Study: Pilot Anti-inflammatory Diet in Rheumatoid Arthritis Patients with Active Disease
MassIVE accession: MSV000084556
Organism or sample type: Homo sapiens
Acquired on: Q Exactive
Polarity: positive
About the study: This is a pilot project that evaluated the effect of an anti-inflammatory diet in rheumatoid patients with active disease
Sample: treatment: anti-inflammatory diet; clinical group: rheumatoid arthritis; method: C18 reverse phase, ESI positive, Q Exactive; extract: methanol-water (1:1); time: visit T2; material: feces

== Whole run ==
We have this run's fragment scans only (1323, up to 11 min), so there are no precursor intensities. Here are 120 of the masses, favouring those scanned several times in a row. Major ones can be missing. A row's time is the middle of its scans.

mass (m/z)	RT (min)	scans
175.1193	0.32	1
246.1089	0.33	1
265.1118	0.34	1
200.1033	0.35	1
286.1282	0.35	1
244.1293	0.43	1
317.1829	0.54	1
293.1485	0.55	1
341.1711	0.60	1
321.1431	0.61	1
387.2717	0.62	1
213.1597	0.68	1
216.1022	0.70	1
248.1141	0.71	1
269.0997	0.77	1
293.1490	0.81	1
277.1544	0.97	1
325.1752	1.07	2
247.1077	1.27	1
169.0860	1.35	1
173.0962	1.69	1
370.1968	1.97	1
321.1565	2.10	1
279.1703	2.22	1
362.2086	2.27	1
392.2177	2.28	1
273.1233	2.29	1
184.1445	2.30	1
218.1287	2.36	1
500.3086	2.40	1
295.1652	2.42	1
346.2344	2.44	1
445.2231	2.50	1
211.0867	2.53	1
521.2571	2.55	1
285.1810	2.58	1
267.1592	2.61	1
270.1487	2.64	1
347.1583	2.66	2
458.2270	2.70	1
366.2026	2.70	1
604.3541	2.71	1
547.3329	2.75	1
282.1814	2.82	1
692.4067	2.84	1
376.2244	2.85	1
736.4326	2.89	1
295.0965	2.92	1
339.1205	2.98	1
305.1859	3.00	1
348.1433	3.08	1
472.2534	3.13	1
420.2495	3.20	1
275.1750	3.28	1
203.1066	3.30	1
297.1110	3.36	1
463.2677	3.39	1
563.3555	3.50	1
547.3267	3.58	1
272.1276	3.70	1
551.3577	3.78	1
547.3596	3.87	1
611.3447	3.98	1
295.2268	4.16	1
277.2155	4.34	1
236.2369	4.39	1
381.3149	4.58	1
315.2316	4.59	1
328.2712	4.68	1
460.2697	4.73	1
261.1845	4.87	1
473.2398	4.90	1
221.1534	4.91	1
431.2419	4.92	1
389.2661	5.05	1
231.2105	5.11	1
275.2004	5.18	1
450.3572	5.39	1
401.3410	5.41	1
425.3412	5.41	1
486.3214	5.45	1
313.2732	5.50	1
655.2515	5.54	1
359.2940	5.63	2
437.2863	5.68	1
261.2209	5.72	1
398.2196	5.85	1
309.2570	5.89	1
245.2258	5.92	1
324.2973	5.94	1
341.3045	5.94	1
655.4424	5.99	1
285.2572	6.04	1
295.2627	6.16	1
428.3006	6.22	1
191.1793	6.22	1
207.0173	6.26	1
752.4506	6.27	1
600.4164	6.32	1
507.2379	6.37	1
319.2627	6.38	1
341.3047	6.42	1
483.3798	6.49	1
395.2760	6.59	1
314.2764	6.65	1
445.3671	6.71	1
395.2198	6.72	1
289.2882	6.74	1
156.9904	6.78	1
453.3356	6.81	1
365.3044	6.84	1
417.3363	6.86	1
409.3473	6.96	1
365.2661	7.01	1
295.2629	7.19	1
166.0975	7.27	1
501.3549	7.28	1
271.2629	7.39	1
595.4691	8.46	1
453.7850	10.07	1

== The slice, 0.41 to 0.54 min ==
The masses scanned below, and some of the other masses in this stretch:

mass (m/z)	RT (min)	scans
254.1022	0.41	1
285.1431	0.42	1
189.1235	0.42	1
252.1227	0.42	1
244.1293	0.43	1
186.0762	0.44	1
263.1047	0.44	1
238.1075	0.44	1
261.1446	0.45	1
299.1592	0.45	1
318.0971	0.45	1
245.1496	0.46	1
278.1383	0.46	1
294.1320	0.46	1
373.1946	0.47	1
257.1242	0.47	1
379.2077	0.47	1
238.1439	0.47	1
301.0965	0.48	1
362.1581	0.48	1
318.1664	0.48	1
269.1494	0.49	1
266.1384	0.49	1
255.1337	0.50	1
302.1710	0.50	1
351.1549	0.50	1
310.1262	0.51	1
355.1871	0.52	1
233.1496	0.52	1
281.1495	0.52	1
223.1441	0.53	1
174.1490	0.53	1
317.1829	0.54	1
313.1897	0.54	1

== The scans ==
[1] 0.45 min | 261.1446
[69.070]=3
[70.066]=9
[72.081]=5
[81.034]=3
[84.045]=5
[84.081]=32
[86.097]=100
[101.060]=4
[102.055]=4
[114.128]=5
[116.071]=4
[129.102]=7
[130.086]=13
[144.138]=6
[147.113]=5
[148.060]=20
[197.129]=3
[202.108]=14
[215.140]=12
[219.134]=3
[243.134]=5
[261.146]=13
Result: C11H21N2O5+; most likely C11H20N2O5 as [M+H]+. No structure assigned.
Structure candidates for C11H20N2O5 [M+H]+, most likely first:
11% Leu-Glu, CC(C)CC(N)C(=O)NC(CCC(=O)O)C(=O)O
5% Isoleucylglutamate, CCC(C)C(N)C(=O)NC(CCC(=O)O)C(=O)O
84% other

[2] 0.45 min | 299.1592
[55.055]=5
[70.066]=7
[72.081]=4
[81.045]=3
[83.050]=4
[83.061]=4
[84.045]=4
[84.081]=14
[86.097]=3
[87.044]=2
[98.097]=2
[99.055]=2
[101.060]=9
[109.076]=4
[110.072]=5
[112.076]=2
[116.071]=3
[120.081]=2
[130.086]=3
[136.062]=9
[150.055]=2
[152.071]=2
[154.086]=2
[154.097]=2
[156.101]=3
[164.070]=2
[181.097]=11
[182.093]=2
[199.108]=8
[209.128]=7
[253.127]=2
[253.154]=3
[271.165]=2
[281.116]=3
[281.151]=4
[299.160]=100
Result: Losses from the precursor: CO to 271.165, CH2O2 to 253.154. Small ions: 136.062 C5H6N5+, 110.072 C5H8N3+, 101.060 C5H9O2+, 84.081 C5H10N+, 70.066 C4H8N+. Often a marker: 136.062 (protonated adenine), 110.072 (histidine immonium), 84.081 (lysine or pipecolate immonium); isomers are possible.

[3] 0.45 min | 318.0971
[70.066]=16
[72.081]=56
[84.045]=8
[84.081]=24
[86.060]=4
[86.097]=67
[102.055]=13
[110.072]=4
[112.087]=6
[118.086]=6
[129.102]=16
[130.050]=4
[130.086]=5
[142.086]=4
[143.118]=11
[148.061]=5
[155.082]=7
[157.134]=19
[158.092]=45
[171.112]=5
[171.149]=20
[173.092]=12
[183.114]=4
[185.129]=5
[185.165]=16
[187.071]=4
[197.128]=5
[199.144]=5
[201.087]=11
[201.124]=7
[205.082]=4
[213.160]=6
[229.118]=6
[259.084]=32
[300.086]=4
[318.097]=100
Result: Small ions: 158.092 C6H12N3O2+, 157.134 C8H17N2O+, 86.097 C5H12N+, 84.081 C5H10N+, 72.081 C4H10N+. Often a marker: 86.097 (leucine or isoleucine immonium), 84.081 (lysine or pipecolate immonium); isomers are possible.

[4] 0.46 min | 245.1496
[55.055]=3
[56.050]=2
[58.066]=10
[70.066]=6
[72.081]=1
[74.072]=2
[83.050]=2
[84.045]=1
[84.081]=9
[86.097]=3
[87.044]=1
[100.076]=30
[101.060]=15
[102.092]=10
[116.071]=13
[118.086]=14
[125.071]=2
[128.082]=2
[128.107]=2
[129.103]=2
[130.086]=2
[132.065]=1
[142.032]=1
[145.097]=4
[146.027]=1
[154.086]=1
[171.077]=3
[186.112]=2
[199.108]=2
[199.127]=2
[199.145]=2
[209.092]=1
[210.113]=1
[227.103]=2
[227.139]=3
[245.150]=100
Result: The ion is C11H21N2O4+.

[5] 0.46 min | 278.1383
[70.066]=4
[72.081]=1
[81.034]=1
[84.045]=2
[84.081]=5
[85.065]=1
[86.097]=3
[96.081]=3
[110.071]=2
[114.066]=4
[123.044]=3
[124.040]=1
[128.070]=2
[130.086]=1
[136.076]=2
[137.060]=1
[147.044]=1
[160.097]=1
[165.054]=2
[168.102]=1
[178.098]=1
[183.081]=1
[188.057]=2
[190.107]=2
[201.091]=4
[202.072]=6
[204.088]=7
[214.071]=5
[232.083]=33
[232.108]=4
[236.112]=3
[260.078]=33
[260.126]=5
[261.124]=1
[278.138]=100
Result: Tentative composition C15H20NO4+. This ion alone may not settle the call.

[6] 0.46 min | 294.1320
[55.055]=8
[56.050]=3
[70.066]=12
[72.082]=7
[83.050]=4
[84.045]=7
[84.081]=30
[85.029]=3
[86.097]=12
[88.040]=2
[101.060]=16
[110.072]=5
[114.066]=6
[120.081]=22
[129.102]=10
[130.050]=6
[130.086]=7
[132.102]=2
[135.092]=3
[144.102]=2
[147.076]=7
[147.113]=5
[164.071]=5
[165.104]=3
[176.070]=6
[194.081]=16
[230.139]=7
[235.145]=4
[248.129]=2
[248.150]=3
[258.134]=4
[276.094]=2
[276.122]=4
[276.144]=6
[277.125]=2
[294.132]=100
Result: Losses from the precursor: H2O to 276.122. Small ions: 120.081 C8H10N+, 101.060 C5H9O2+, 86.097 C5H12N+, 84.081 C5H10N+, 70.066 C4H8N+. Often a marker: 120.081 (phenylalanine immonium), 86.097 (leucine or isoleucine immonium), 84.081 (lysine or pipecolate immonium); isomers are possible. Ranked ion formulas (unconfirmed): C15H20NO5+, score 0.74. The first would be C15H19NO5 as [M+H]+.

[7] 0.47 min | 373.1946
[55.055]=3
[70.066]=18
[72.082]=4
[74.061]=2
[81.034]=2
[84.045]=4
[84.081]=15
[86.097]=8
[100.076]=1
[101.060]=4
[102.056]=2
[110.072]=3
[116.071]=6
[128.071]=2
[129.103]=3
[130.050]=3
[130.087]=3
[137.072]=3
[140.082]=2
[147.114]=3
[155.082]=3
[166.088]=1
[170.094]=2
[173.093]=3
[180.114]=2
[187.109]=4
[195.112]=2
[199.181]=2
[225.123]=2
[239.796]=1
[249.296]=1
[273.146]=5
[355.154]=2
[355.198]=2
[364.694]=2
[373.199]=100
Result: Small ions: 116.071 C5H10NO2+, 101.060 C5H9O2+, 86.097 C5H12N+, 84.081 C5H10N+, 70.066 C4H8N+. Often a marker: 86.097 (leucine or isoleucine immonium), 84.081 (lysine or pipecolate immonium), 70.066 (proline immonium); isomers are possible.

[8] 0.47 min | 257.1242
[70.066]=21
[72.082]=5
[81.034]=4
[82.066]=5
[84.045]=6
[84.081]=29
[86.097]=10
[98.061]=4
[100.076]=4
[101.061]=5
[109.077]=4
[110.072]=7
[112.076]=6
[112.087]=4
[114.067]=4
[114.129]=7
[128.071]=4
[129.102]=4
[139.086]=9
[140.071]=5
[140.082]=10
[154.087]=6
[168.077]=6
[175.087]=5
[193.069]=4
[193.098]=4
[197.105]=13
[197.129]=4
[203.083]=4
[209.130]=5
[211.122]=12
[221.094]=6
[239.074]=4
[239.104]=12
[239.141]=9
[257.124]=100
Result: Tentative composition C10H17N4O4+. The call may need more than this one scan.
Structure candidates for C10H16N4O4 [M+H]+, most likely first:
12% Thr-His, CC(O)C(N)C(=O)NC(Cc1cnc[nH]1)C(=O)O
88% other

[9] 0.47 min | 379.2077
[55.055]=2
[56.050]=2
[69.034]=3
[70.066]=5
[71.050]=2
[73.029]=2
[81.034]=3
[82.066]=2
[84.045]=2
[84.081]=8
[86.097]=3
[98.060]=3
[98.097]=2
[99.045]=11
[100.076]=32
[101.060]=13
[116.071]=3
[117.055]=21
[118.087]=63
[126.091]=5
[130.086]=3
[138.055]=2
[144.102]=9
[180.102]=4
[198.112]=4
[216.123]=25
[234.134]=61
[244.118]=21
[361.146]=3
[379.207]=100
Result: C16H31N2O8+; most likely C16H30N2O8 as [M+H]+. No structure assigned.

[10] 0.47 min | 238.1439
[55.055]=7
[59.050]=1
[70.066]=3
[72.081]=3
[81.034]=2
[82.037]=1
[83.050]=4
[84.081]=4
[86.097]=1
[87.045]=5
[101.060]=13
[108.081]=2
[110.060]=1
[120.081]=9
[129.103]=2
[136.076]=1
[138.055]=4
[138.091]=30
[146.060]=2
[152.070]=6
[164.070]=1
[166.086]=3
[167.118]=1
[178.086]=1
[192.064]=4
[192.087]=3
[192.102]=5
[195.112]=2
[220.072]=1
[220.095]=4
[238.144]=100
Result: C13H20NO3+; most likely C13H19NO3 as [M+H]+. No structure assigned.

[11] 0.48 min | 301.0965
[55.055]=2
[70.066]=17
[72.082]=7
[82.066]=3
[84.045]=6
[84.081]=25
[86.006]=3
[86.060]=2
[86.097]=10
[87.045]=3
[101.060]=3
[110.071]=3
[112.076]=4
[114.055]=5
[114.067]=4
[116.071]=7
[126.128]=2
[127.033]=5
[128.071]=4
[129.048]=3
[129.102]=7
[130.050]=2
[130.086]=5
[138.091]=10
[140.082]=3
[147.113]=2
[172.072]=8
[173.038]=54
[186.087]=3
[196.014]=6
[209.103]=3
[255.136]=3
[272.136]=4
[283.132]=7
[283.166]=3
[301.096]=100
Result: Small ions: 172.072 C6H10N3O3+, 116.071 C5H10NO2+, 86.097 C5H12N+, 84.081 C5H10N+, 70.066 C4H8N+. Often a marker: 86.097 (leucine or isoleucine immonium), 84.081 (lysine or pipecolate immonium), 70.066 (proline immonium); isomers are possible. Ranked ion formulas (unconfirmed): C11H17N4O4S+, score 0.30.

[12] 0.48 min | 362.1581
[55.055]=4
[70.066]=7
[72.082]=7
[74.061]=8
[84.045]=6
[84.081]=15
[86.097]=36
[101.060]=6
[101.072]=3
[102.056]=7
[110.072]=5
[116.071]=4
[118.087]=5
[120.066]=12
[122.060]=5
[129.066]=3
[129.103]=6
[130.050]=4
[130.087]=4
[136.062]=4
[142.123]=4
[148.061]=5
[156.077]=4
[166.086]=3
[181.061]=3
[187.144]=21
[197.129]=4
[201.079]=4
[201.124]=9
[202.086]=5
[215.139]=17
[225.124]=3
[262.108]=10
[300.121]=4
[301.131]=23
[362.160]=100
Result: Small ions: 120.066 C4H10NO3+, 86.097 C5H12N+, 84.081 C5H10N+, 74.061 C3H8NO+, 70.066 C4H8N+. Often a marker: 86.097 (leucine or isoleucine immonium), 84.081 (lysine or pipecolate immonium), 70.066 (proline immonium); isomers are possible.

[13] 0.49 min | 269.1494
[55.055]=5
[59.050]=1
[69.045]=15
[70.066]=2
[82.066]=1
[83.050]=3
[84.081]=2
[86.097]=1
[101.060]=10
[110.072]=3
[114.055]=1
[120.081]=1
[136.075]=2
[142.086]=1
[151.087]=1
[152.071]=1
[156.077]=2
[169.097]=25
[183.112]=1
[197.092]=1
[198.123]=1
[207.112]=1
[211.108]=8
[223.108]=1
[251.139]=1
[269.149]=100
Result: Tentative composition C13H21N2O4+.

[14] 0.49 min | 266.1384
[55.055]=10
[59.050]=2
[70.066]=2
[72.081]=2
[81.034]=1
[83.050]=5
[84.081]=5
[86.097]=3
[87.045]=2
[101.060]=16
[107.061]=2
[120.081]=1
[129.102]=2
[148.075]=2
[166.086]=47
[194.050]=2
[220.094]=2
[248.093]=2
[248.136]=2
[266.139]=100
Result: The ion is C14H20NO4+.

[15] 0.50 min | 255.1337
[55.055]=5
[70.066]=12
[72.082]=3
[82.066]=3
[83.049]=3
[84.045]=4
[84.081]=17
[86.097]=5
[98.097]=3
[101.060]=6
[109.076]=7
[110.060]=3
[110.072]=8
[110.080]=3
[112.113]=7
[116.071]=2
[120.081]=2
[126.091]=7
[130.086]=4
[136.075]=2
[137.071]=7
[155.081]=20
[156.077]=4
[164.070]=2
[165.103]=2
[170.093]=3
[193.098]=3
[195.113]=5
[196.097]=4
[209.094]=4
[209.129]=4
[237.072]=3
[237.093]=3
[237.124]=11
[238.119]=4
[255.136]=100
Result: Tentative composition C12H19N2O4+.

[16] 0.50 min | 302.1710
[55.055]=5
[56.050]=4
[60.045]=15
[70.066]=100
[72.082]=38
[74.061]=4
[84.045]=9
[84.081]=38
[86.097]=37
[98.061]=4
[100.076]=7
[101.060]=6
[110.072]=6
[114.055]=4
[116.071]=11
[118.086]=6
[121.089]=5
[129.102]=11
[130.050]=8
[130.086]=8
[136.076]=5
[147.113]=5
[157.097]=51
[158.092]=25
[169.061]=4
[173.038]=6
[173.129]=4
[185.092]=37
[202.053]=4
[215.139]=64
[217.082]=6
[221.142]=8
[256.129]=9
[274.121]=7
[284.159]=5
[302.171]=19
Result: Tentatively Ser-Pro-Val, CC(C)C(NC(=O)C1CCCN1C(=O)C(N)CO)C(=O)O or a related isomer (C13H23N3O5, [M+H]+).

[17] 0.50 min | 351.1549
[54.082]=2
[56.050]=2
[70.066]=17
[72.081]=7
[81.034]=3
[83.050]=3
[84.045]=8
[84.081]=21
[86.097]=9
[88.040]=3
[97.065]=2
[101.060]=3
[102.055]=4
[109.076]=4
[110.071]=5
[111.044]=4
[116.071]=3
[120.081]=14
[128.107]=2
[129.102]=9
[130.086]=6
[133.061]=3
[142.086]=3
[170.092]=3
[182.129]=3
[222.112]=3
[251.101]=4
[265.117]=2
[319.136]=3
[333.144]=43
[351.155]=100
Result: Losses from the precursor: H2O to 333.144. Tentative composition C17H23N2O6+. The call may need more than this one scan.

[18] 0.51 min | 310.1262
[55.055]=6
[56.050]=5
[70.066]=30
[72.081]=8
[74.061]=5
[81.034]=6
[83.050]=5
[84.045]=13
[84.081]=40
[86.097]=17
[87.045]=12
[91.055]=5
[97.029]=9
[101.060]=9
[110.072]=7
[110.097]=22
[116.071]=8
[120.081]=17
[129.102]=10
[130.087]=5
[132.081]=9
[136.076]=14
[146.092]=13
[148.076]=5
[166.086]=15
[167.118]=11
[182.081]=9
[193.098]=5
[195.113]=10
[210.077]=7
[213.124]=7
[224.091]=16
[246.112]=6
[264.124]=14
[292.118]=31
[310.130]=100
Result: Losses from the precursor: CH2O2 + H2O to 246.112. Tentative composition C15H20NO6+.

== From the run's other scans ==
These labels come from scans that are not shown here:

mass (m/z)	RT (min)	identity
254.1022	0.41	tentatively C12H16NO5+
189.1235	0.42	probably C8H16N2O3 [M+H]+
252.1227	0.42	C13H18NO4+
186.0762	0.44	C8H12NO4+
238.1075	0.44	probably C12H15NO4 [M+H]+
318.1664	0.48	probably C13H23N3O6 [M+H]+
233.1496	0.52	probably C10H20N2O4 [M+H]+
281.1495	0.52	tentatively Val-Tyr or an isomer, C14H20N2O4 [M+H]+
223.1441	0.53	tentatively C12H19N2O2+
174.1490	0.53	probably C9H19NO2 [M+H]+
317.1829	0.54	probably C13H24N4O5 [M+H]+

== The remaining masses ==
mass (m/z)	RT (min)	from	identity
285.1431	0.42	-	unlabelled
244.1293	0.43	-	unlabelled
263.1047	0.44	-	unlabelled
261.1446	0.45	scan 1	probably C11H20N2O5 [M+H]+
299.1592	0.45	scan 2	unlabelled
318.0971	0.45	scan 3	unlabelled
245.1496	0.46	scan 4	C11H21N2O4+
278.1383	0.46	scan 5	tentatively C15H20NO4+
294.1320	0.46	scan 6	unlabelled
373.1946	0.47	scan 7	unlabelled
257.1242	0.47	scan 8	tentatively C10H17N4O4+
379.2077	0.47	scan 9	probably C16H30N2O8 [M+H]+
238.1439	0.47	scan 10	probably C13H19NO3 [M+H]+
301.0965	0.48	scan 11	unlabelled
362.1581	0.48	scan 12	unlabelled
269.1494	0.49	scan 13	tentatively C13H21N2O4+
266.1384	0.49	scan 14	C14H20NO4+
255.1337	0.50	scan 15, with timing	probably [M+NH4]+ of the molecule that gives 238.1075 (C12H15NO4)
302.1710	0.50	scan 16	tentatively Ser-Pro-Val or an isomer, C13H23N3O5 [M+H]+
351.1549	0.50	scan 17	tentatively C17H23N2O6+
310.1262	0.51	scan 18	tentatively C15H20NO6+
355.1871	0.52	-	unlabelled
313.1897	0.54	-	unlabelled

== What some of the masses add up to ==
- At 0.44 min, 2 masses probably come from one molecule, C12H15NO4: 238.1075 [M+H]+ and 255.1337 [M+NH4]+.